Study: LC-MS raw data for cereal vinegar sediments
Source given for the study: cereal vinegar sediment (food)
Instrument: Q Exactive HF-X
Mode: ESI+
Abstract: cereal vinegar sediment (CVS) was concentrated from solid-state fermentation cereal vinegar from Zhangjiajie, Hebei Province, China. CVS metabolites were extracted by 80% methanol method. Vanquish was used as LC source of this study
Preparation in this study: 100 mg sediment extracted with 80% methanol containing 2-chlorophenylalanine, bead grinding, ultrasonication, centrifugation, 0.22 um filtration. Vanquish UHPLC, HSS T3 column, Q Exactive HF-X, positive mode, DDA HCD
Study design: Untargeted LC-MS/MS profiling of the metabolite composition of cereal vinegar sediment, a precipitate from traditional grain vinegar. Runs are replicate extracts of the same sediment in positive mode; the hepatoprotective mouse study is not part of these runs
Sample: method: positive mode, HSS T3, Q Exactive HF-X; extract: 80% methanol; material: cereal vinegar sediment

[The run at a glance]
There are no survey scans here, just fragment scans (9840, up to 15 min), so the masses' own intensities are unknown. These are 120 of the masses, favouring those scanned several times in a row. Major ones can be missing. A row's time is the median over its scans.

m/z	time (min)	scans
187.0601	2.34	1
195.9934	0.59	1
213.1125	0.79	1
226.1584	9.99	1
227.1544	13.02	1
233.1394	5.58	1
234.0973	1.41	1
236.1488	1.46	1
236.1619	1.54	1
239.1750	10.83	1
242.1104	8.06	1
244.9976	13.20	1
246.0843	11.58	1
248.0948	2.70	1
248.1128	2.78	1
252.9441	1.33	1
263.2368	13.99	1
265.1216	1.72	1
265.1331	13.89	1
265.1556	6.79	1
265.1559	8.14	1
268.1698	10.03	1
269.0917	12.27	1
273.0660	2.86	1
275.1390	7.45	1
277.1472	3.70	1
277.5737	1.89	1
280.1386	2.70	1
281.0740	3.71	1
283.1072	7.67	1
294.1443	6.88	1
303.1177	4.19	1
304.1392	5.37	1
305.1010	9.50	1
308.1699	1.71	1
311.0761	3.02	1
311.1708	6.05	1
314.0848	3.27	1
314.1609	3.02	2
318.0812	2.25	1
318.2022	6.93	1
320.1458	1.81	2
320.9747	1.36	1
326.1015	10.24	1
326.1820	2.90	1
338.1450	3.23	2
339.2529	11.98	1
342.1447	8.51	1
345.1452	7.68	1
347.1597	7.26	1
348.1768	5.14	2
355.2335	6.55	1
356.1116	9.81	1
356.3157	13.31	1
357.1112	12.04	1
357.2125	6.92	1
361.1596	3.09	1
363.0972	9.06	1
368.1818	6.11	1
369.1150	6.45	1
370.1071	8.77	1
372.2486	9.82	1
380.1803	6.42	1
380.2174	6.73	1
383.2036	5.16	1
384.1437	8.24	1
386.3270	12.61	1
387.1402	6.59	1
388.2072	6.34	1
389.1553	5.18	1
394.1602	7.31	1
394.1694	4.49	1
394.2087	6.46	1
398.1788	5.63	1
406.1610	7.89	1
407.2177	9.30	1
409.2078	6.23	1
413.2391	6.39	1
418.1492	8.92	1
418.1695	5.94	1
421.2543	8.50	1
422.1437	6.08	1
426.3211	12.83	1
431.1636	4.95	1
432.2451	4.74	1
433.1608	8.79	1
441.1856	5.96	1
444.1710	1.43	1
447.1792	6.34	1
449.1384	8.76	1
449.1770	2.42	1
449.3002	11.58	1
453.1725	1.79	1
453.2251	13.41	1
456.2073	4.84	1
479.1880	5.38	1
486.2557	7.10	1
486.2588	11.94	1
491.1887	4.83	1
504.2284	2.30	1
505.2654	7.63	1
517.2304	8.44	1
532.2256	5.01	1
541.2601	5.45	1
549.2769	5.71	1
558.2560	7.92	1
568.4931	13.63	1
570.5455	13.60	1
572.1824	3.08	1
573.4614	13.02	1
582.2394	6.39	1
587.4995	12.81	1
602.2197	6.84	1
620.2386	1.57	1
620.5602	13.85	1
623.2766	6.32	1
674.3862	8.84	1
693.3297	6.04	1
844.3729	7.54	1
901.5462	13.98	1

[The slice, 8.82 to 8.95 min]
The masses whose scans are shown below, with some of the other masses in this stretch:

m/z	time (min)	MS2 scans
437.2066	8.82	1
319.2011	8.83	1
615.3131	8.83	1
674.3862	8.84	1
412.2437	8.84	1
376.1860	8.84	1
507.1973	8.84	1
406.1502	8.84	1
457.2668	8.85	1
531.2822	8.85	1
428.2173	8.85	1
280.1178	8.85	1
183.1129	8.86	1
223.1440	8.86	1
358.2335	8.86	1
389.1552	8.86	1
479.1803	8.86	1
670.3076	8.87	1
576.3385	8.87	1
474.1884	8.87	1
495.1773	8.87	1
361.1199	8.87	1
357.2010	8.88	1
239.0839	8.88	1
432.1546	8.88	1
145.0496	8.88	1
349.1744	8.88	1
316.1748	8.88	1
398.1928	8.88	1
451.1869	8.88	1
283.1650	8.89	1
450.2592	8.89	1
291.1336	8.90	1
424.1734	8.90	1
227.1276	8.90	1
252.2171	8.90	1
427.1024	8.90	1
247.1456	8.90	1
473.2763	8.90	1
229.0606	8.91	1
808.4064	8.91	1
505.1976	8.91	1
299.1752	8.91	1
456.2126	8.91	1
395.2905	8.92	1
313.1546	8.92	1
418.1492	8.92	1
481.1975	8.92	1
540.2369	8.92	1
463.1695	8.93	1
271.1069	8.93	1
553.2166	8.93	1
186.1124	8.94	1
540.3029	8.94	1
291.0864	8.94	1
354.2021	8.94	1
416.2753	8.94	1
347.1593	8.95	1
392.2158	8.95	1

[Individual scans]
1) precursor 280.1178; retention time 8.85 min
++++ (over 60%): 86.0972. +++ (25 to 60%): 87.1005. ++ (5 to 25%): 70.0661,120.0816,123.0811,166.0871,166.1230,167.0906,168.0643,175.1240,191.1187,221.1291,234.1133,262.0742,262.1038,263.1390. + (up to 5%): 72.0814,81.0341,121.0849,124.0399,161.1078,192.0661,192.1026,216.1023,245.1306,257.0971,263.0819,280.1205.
Ion C14H18NO5+, likely [M+H]+ of C14H17NO5; structure open.
Peak formulas, by exact mass: 70.0661 = C4H8N+ | 86.0972 = C5H12N+ loss of C9H6O5 | 120.0816 = C8H10N+ loss of C6H8O5 | 123.0811 = C8H11O+ loss of C6H7NO4 | 124.0399 = C6H6NO2+ loss of C8H12O3 | 166.0871 = C9H12NO2+ loss of C5H6O3 | 166.1230 = C10H16NO+ loss of C4H2O4 | 192.0661 = C10H10NO3+ loss of C4H8O2 | 216.1023 = C13H14NO2+ loss of CH2O2 + H2O | 234.1133 = C13H16NO3+ loss of CH2O2 | 280.1205 = C14H18NO5+ precursor

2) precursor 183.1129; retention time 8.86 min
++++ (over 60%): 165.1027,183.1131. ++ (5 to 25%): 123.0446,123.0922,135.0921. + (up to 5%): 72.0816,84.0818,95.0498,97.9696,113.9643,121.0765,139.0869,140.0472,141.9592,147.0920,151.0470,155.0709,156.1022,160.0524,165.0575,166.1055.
Ion formula C9H15N2O2+; adduct and structure open.
Peak formulas, by exact mass: 95.0498 = C6H7O+ loss of C3H8N2O | 123.0446 = C7H7O2+ loss of C2H8N2 | 123.0922 = C7H11N2+ loss of C2H4O2 | 135.0921 = C8H11N2+ loss of CH4O2 | 139.0869 = C7H11N2O+ loss of C2H4O | 165.1027 = C9H13N2O+ loss of H2O | 183.1131 = C9H15N2O2+ precursor

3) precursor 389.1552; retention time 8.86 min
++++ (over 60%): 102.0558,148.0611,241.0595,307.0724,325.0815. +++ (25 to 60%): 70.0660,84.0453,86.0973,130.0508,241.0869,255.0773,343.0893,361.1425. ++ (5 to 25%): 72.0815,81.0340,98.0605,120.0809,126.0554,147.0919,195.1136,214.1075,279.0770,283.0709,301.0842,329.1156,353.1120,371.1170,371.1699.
Ion C16H25N2O9+, likely [M+H]+ of C16H24N2O9; structure open. Class: Carboxylic acids and derivatives.
Peak formulas, by exact mass: 70.0660 = C4H8N+ | 72.0815 = C4H10N+ | 81.0340 = C5H5O+ | 84.0453 = C4H6NO+ | 86.0973 = C5H12N+ | 98.0605 = C5H8NO+ | 102.0558 = C4H8NO2+ | 120.0809 = C8H10N+ | 126.0554 = C6H8NO2+ | 130.0508 = C5H8NO3+ | 147.0919 = C9H11N2+ | 148.0611 = C5H10NO4+ | 195.1136 = C10H15N2O2+ loss of C6H10O7 | 214.1075 = C10H16NO4+ loss of C6H9NO5 | 241.0595 = C10H11NO6+• | 241.0869 = C15H13O3+ | 255.0773 = C14H11N2O3+ | 283.0709 = C12H13NO7+• | 301.0842 = C15H13N2O5+ | 325.0815 = C14H15NO8+• | 353.1120 = C16H19NO8+•

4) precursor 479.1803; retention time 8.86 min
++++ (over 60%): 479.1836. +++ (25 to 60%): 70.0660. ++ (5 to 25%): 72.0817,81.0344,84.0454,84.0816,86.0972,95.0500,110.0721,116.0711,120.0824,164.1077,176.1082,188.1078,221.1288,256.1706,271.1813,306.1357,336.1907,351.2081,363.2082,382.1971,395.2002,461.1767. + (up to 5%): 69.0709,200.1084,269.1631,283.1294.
Fragments with one fitting formula: 164.1077 C10H14NO+, 116.0711 C5H10NO2+, 110.0721 C5H8N3+, 95.0500 C6H7O+, 86.0972 C5H12N+, 84.0816 C5H10N+, 81.0344 C5H5O+, 70.0660 C4H8N+. Ranked ion formulas (unconfirmed): C18H31N4O9S+ 0.11.

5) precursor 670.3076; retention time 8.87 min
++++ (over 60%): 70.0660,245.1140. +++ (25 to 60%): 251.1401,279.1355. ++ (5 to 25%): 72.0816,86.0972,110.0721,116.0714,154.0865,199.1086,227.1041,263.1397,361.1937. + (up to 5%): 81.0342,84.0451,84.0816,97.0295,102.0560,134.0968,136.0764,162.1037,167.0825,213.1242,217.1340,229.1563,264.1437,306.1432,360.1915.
Fragments with one fitting formula: 154.0865 C8H12NO2+, 116.0714 C5H10NO2+, 110.0721 C5H8N3+, 86.0972 C5H12N+, 72.0816 C4H10N+.

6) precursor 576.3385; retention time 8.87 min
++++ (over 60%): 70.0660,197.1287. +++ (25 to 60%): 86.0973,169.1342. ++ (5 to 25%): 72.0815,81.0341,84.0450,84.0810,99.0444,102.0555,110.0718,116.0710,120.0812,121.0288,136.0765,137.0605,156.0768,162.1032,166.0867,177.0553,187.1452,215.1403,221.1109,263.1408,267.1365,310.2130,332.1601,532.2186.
Ion C29H46N5O7+, likely [M+H]+ of C29H45N5O7; structure open.
Peak formulas, by exact mass: 70.0660 = C4H8N+ | 72.0815 = C4H10N+ | 81.0341 = C5H5O+ | 84.0450 = C4H6NO+ | 84.0810 = C5H10N+ | 86.0973 = C5H12N+ | 99.0444 = C5H7O2+ | 102.0555 = C4H8NO2+ | 110.0718 = C5H8N3+ | 116.0710 = C5H10NO2+ | 120.0812 = C8H10N+ | 121.0288 = C7H5O2+ | 136.0765 = C8H10NO+ | 137.0605 = C8H9O2+ | 156.0768 = C6H10N3O2+ | 162.1032 = C9H12N3+ | 166.0867 = C9H12NO2+ | 169.1342 = C9H17N2O+ | 177.0553 = C10H9O3+ | 187.1452 = C9H19N2O2+ | 197.1287 = C10H17N2O2+ | 215.1403 = C10H19N2O3+ | 263.1408 = C14H19N2O3+ | 310.2130 = C16H28N3O3+
Candidates for C29H45N5O7 [M+H]+, with the chance of each: 0.04 CCC(C)C(NC(=O)CCCNC(=O)C(N)C(C)C)C(=O)N1CCCC1C(=O)NC(Cc1ccc(O)cc1)C(=O)O | 0.03 CCC(C)C(NC(=O)C(NC(=O)C1CCCN1C(=O)C(N)C(C)O)C(C)C)C(=O)NC(Cc1ccccc1)C(=O)O (in silico) | 0.03 CC(C)CC(N)C(=O)N1CCCC1C(=O)NC(C(=O)NC(Cc1ccccc1)C(=O)NC(C(=O)O)C(C)O)C(C)C (in silico) | 0.90 other

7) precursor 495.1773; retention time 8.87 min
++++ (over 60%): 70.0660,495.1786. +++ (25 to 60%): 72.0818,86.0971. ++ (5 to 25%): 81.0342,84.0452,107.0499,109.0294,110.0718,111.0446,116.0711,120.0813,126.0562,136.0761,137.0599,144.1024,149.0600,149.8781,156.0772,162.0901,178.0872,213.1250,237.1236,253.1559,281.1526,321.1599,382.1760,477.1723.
Fragments with one fitting formula: 156.0772 C6H10N3O2+, 144.1024 C7H14NO2+, 136.0761 C8H10NO+, 120.0813 C8H10N+, 116.0711 C5H10NO2+, 111.0446 C6H7O2+, 110.0718 C5H8N3+, 109.0294 C6H5O2+, 107.0499 C7H7O+, 86.0971 C5H12N+, 84.0452 C4H6NO+, 81.0342 C5H5O+.

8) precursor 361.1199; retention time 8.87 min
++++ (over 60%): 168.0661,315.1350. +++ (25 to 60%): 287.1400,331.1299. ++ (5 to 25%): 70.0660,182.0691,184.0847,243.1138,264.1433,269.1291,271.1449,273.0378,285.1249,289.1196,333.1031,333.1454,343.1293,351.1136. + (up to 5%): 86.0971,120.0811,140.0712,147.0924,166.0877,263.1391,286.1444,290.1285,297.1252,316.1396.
Probably not a sample metabolite as such: calcium adduct ion, CaC14H26N2O4Cl+.

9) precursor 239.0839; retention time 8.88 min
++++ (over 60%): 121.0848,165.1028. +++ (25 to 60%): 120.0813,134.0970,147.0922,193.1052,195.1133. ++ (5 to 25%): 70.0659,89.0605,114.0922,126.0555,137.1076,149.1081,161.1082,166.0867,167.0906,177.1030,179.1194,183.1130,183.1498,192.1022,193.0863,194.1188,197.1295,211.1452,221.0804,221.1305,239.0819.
Fragments with one fitting formula: 165.1028 C9H13N2O+, 161.1082 C10H13N2+, 149.1081 C9H13N2+, 147.0922 C9H11N2+, 137.1076 C8H13N2+, 134.0970 C9H12N+, 126.0555 C6H8NO2+, 120.0813 C8H10N+, 114.0922 C6H12NO+, 70.0659 C4H8N+.

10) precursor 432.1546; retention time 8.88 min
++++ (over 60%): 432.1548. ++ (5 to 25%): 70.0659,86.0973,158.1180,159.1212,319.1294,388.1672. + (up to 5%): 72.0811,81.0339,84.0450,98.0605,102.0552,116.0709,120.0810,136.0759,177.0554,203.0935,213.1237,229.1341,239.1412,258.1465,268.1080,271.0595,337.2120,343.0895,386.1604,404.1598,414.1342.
Neutral losses: CO2 to 388.1672. Fragments with one fitting formula: 158.1180 C8H16NO2+, 136.0759 C8H10NO+, 120.0810 C8H10N+, 116.0709 C5H10NO2+, 102.0552 C4H8NO2+, 98.0605 C5H8NO+, 86.0973 C5H12N+, 84.0450 C4H6NO+, 81.0339 C5H5O+, 72.0811 C4H10N+, 70.0659 C4H8N+.

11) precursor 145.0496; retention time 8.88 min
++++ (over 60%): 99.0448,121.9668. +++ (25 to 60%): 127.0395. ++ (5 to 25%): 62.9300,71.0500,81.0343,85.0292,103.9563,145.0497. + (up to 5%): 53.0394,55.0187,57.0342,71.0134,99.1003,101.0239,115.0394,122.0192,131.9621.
Ion formula C6H9O4+; adduct and structure open.
Peak formulas, by exact mass: 53.0394 = C4H5+ loss of C2H4O4 | 71.0500 = C4H7O+ loss of C2H2O3 | 81.0343 = C5H5O+ loss of CH2O2 + H2O | 85.0292 = C4H5O2+ loss of C2H4O2 | 99.0448 = C5H7O2+ loss of CH2O2 | 127.0395 = C6H7O3+ loss of H2O | 145.0497 = C6H9O4+ precursor

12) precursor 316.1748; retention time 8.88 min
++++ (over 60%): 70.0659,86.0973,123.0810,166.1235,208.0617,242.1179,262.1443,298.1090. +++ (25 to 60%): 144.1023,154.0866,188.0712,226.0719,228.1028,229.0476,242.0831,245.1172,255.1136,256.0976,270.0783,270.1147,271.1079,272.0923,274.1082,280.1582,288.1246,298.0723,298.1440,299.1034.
Neutral losses: 3 H2O to 262.1443. Fragments with one fitting formula: 166.1235 C10H16NO+, 154.0866 C8H12NO2+, 144.1023 C7H14NO2+, 123.0810 C8H11O+, 86.0973 C5H12N+, 70.0659 C4H8N+.

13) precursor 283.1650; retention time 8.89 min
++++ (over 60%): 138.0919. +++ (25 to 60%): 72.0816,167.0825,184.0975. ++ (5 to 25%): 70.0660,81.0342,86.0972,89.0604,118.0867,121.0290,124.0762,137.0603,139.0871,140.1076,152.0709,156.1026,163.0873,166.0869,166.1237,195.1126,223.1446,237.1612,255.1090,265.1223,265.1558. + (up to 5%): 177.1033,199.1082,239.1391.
Ion formula C14H23N2O4+; adduct and structure open. Class: Carboxylic acids and derivatives.
Peak formulas, by exact mass: 70.0660 = C4H8N+ | 72.0816 = C4H10N+ | 81.0342 = C5H5O+ | 86.0972 = C5H12N+ loss of C9H11NO4 | 118.0867 = C5H12NO2+ loss of C9H11NO2 | 121.0290 = C7H5O2+ loss of C7H18N2O2 | 124.0762 = C7H10NO+ loss of C7H13NO3 | 137.0603 = C8H9O2+ loss of C6H14N2O2 | 138.0919 = C8H12NO+ loss of C6H11NO3 | 139.0871 = C7H11N2O+ loss of C7H12O3 | 140.1076 = C8H14NO+ loss of C6H9NO3 | 152.0709 = C8H10NO2+ loss of C6H13NO2 | 156.1026 = C8H14NO2+ loss of C6H9NO2 | 163.0873 = C9H11N2O+ loss of C5H12O3 | 166.0869 = C9H12NO2+ loss of C5H11NO2 | 166.1237 = C10H16NO+ loss of C4H7NO3 | 167.0825 = C8H11N2O2+ loss of C6H12O2 | 177.1033 = C10H13N2O+ loss of C4H10O3 | 184.0975 = C9H14NO3+ loss of C5H9NO | 199.1082 = C9H15N2O3+ loss of C5H8O | 223.1446 = C12H19N2O2+ loss of C2H4O2 | 237.1612 = C13H21N2O2+ loss of CH2O2 | 265.1558 = C14H21N2O3+ loss of H2O

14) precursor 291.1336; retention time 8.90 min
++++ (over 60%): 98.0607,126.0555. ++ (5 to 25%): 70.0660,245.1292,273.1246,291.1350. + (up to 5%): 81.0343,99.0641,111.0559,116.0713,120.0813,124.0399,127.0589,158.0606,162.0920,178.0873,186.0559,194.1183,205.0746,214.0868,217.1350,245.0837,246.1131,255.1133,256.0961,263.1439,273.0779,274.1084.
Ion C15H19N2O4+, likely [M+H]+ of C15H18N2O4; structure open.
Peak formulas, by exact mass: 70.0660 = C4H8N+ | 98.0607 = C5H8NO+ loss of C10H11NO3 | 126.0555 = C6H8NO2+ loss of C9H11NO2 | 245.1292 = C14H17N2O2+ loss of CH2O2 | 255.1133 = C15H15N2O2+ loss of 2 H2O | 273.1246 = C15H17N2O3+ loss of H2O | 291.1350 = C15H19N2O4+ precursor
Candidates for C15H18N2O4 [M+H]+, with the chance of each: 0.19 O=CN1CCCC1C(=O)NC(Cc1ccccc1)C(=O)O (in silico) | 0.14 O=C(CN1CCCC1=O)NC(Cc1ccccc1)C(=O)O | 0.67 other

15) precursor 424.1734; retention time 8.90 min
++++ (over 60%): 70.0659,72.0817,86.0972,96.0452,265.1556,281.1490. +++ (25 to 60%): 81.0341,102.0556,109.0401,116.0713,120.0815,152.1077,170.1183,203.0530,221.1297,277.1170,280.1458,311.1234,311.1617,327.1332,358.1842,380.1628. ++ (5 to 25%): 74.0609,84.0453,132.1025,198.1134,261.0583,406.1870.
Fragments with one fitting formula: 170.1183 C9H16NO2+, 152.1077 C9H14NO+, 132.1025 C6H14NO2+, 120.0815 C8H10N+, 116.0713 C5H10NO2+, 109.0401 C5H5N2O+, 102.0556 C4H8NO2+, 96.0452 C5H6NO+, 86.0972 C5H12N+, 81.0341 C5H5O+, 72.0817 C4H10N+, 70.0659 C4H8N+.

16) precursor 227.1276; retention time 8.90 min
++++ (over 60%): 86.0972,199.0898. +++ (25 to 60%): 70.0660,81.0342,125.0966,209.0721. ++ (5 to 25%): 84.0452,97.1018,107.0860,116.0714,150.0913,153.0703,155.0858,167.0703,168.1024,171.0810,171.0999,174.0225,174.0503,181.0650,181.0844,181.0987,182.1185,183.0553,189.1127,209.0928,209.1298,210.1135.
Fragments with one fitting formula: 125.0966 C8H13O+, 107.0860 C8H11+, 97.1018 C7H13+, 86.0972 C5H12N+, 81.0342 C5H5O+.

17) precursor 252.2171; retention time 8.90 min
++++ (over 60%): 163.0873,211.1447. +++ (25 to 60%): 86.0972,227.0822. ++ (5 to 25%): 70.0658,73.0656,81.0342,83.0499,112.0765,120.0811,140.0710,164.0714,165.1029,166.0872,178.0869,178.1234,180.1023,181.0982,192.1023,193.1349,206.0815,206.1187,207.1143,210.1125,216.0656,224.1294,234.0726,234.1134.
No annotation.

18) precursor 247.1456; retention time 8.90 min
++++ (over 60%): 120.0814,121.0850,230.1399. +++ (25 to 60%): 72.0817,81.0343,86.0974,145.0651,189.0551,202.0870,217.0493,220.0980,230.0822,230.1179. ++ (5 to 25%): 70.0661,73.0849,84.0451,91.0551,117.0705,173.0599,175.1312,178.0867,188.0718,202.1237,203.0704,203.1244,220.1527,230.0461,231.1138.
Fragments with one fitting formula: 145.0651 C10H9O+, 120.0814 C8H10N+, 117.0705 C9H9+, 91.0551 C7H7+, 86.0974 C5H12N+, 84.0451 C4H6NO+, 81.0343 C5H5O+.

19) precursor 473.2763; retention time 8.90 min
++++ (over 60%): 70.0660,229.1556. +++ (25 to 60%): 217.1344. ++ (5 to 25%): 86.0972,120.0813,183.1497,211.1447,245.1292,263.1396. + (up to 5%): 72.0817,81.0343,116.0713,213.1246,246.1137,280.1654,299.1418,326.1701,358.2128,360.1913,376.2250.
Ion C25H37N4O5+, likely [M+H]+ of C25H36N4O5; structure open. Class: Polypeptides.
Peak formulas, by exact mass: 70.0660 = C4H8N+ | 86.0972 = C5H12N+ | 116.0713 = C5H10NO2+ | 120.0813 = C8H10N+ | 183.1497 = C10H19N2O+ | 211.1447 = C11H19N2O2+ | 217.1344 = C13H17N2O+ | 229.1556 = C11H21N2O3+ | 245.1292 = C14H17N2O2+ | 263.1396 = C14H19N2O3+
Candidates for C25H36N4O5 [M+H]+, with the chance of each: 0.16 CCC(C)C(NC(=O)C1CCCN1C(=O)C(Cc1ccccc1)NC(=O)C1CCCN1)C(=O)O (in silico) | 0.05 CC(C)CC(NC(=O)C1CCCN1C(=O)C(Cc1ccccc1)NC(=O)C1CCCN1)C(=O)O (in silico) | 0.79 other

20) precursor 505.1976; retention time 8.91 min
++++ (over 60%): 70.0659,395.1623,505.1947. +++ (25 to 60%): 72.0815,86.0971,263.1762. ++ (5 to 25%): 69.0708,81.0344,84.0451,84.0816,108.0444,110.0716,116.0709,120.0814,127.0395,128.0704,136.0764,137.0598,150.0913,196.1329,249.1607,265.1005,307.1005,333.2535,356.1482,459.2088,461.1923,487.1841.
Fragments with one fitting formula: 136.0764 C8H10NO+, 127.0395 C6H7O3+, 120.0814 C8H10N+, 116.0709 C5H10NO2+, 110.0716 C5H8N3+, 108.0444 C6H6NO+, 86.0971 C5H12N+, 84.0816 C5H10N+, 84.0451 C4H6NO+, 81.0344 C5H5O+, 72.0815 C4H10N+, 70.0659 C4H8N+.

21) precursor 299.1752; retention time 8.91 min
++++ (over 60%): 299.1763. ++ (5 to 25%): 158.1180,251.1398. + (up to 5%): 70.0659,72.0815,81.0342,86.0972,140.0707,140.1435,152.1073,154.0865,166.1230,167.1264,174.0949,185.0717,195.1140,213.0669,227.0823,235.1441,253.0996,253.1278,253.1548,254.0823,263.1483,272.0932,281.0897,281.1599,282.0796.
Fragments with one fitting formula: 166.1230 C10H16NO+, 158.1180 C8H16NO2+, 154.0865 C8H12NO2+, 152.1073 C9H14NO+, 140.1435 C9H18N+, 86.0972 C5H12N+, 81.0342 C5H5O+, 72.0815 C4H10N+, 70.0659 C4H8N+.

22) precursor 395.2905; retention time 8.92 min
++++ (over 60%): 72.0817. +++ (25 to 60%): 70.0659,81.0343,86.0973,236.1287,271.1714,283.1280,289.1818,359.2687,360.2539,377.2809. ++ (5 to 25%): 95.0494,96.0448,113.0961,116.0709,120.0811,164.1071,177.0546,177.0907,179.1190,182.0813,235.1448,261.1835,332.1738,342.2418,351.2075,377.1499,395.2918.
Ion C22H39N2O4+, likely [M+H]+ of C22H38N2O4; structure open.
Peak formulas, by exact mass: 70.0659 = C4H8N+ | 72.0817 = C4H10N+ | 81.0343 = C5H5O+ | 86.0973 = C5H12N+ | 95.0494 = C6H7O+ | 96.0448 = C5H6NO+ | 113.0961 = C7H13O+ | 116.0709 = C5H10NO2+ | 120.0811 = C8H10N+ | 164.1071 = C10H14NO+ | 177.0546 = C10H9O3+ | 179.1190 = C10H15N2O+ | 182.0813 = C9H12NO3+ | 235.1448 = C13H19N2O2+ loss of C9H20O2 | 236.1287 = C13H18NO3+ loss of C9H21NO | 360.2539 = C22H34NO3+ loss of H2O + NH3 | 377.2809 = C22H37N2O3+ loss of H2O | 395.2918 = C22H39N2O4+ precursor
Candidates for C22H38N2O4 [M+H]+, with the chance of each: 0.20 CN(C)CCOC(=O)CC12CC3CC(C1)CC(CC(=O)OCCN(C)C)(C3)C2 | 0.80 other

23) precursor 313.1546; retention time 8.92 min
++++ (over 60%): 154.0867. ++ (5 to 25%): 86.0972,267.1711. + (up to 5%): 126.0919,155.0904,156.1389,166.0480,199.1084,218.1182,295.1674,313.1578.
Ion formula probably C18H21N2O3+. Another ion of the same compound would help confirm this.
Peak formulas, by exact mass: 86.0972 = C5H12N+ | 154.0867 = C8H12NO2+ loss of C10H9NO | 313.1578 = C18H21N2O3+ precursor

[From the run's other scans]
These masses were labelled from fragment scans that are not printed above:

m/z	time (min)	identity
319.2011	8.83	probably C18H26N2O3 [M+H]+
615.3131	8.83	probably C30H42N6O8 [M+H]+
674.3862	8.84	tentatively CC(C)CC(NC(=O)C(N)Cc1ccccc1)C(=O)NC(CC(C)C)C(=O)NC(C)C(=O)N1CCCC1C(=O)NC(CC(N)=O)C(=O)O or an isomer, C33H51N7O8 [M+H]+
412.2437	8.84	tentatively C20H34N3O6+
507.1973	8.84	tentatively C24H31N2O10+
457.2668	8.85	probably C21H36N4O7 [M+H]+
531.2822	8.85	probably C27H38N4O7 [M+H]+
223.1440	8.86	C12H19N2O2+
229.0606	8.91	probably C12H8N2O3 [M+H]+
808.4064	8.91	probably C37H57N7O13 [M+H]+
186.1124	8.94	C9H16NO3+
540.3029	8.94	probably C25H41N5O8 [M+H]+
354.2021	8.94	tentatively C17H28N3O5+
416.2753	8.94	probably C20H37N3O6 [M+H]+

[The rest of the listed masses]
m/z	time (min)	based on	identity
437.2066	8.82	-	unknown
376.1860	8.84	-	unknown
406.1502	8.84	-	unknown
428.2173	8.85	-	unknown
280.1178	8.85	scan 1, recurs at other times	probably C14H17NO5 [M+H]+ (perhaps background, or a peak's tail)
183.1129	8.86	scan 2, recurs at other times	C9H15N2O2+ (perhaps background, or a peak's tail)
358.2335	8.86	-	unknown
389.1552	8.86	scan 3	probably C16H24N2O9 [M+H]+
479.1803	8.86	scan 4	unknown
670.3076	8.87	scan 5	unknown
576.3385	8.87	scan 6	probably C29H45N5O7 [M+H]+
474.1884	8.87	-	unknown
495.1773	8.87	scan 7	unknown
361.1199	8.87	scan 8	probably a calcium adduct ion
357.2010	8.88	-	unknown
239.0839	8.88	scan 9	unknown
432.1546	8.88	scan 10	unknown
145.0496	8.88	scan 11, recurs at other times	C6H9O4+ (perhaps background, or a peak's tail)
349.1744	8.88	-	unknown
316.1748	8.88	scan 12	unknown
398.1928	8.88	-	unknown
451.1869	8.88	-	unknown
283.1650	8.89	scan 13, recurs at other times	C14H23N2O4+ (perhaps background, or a peak's tail)
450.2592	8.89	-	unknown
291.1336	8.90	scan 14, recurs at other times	probably C15H18N2O4 [M+H]+ (perhaps background, or a peak's tail)
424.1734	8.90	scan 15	unknown
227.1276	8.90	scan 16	unknown
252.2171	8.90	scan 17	unknown
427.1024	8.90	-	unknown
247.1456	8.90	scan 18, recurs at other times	unknown (perhaps background, or a peak's tail)
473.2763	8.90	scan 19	probably C25H36N4O5 [M+H]+
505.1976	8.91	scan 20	unknown
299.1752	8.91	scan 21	unknown
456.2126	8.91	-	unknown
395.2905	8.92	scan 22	probably C22H38N2O4 [M+H]+
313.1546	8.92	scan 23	tentatively C18H21N2O3+
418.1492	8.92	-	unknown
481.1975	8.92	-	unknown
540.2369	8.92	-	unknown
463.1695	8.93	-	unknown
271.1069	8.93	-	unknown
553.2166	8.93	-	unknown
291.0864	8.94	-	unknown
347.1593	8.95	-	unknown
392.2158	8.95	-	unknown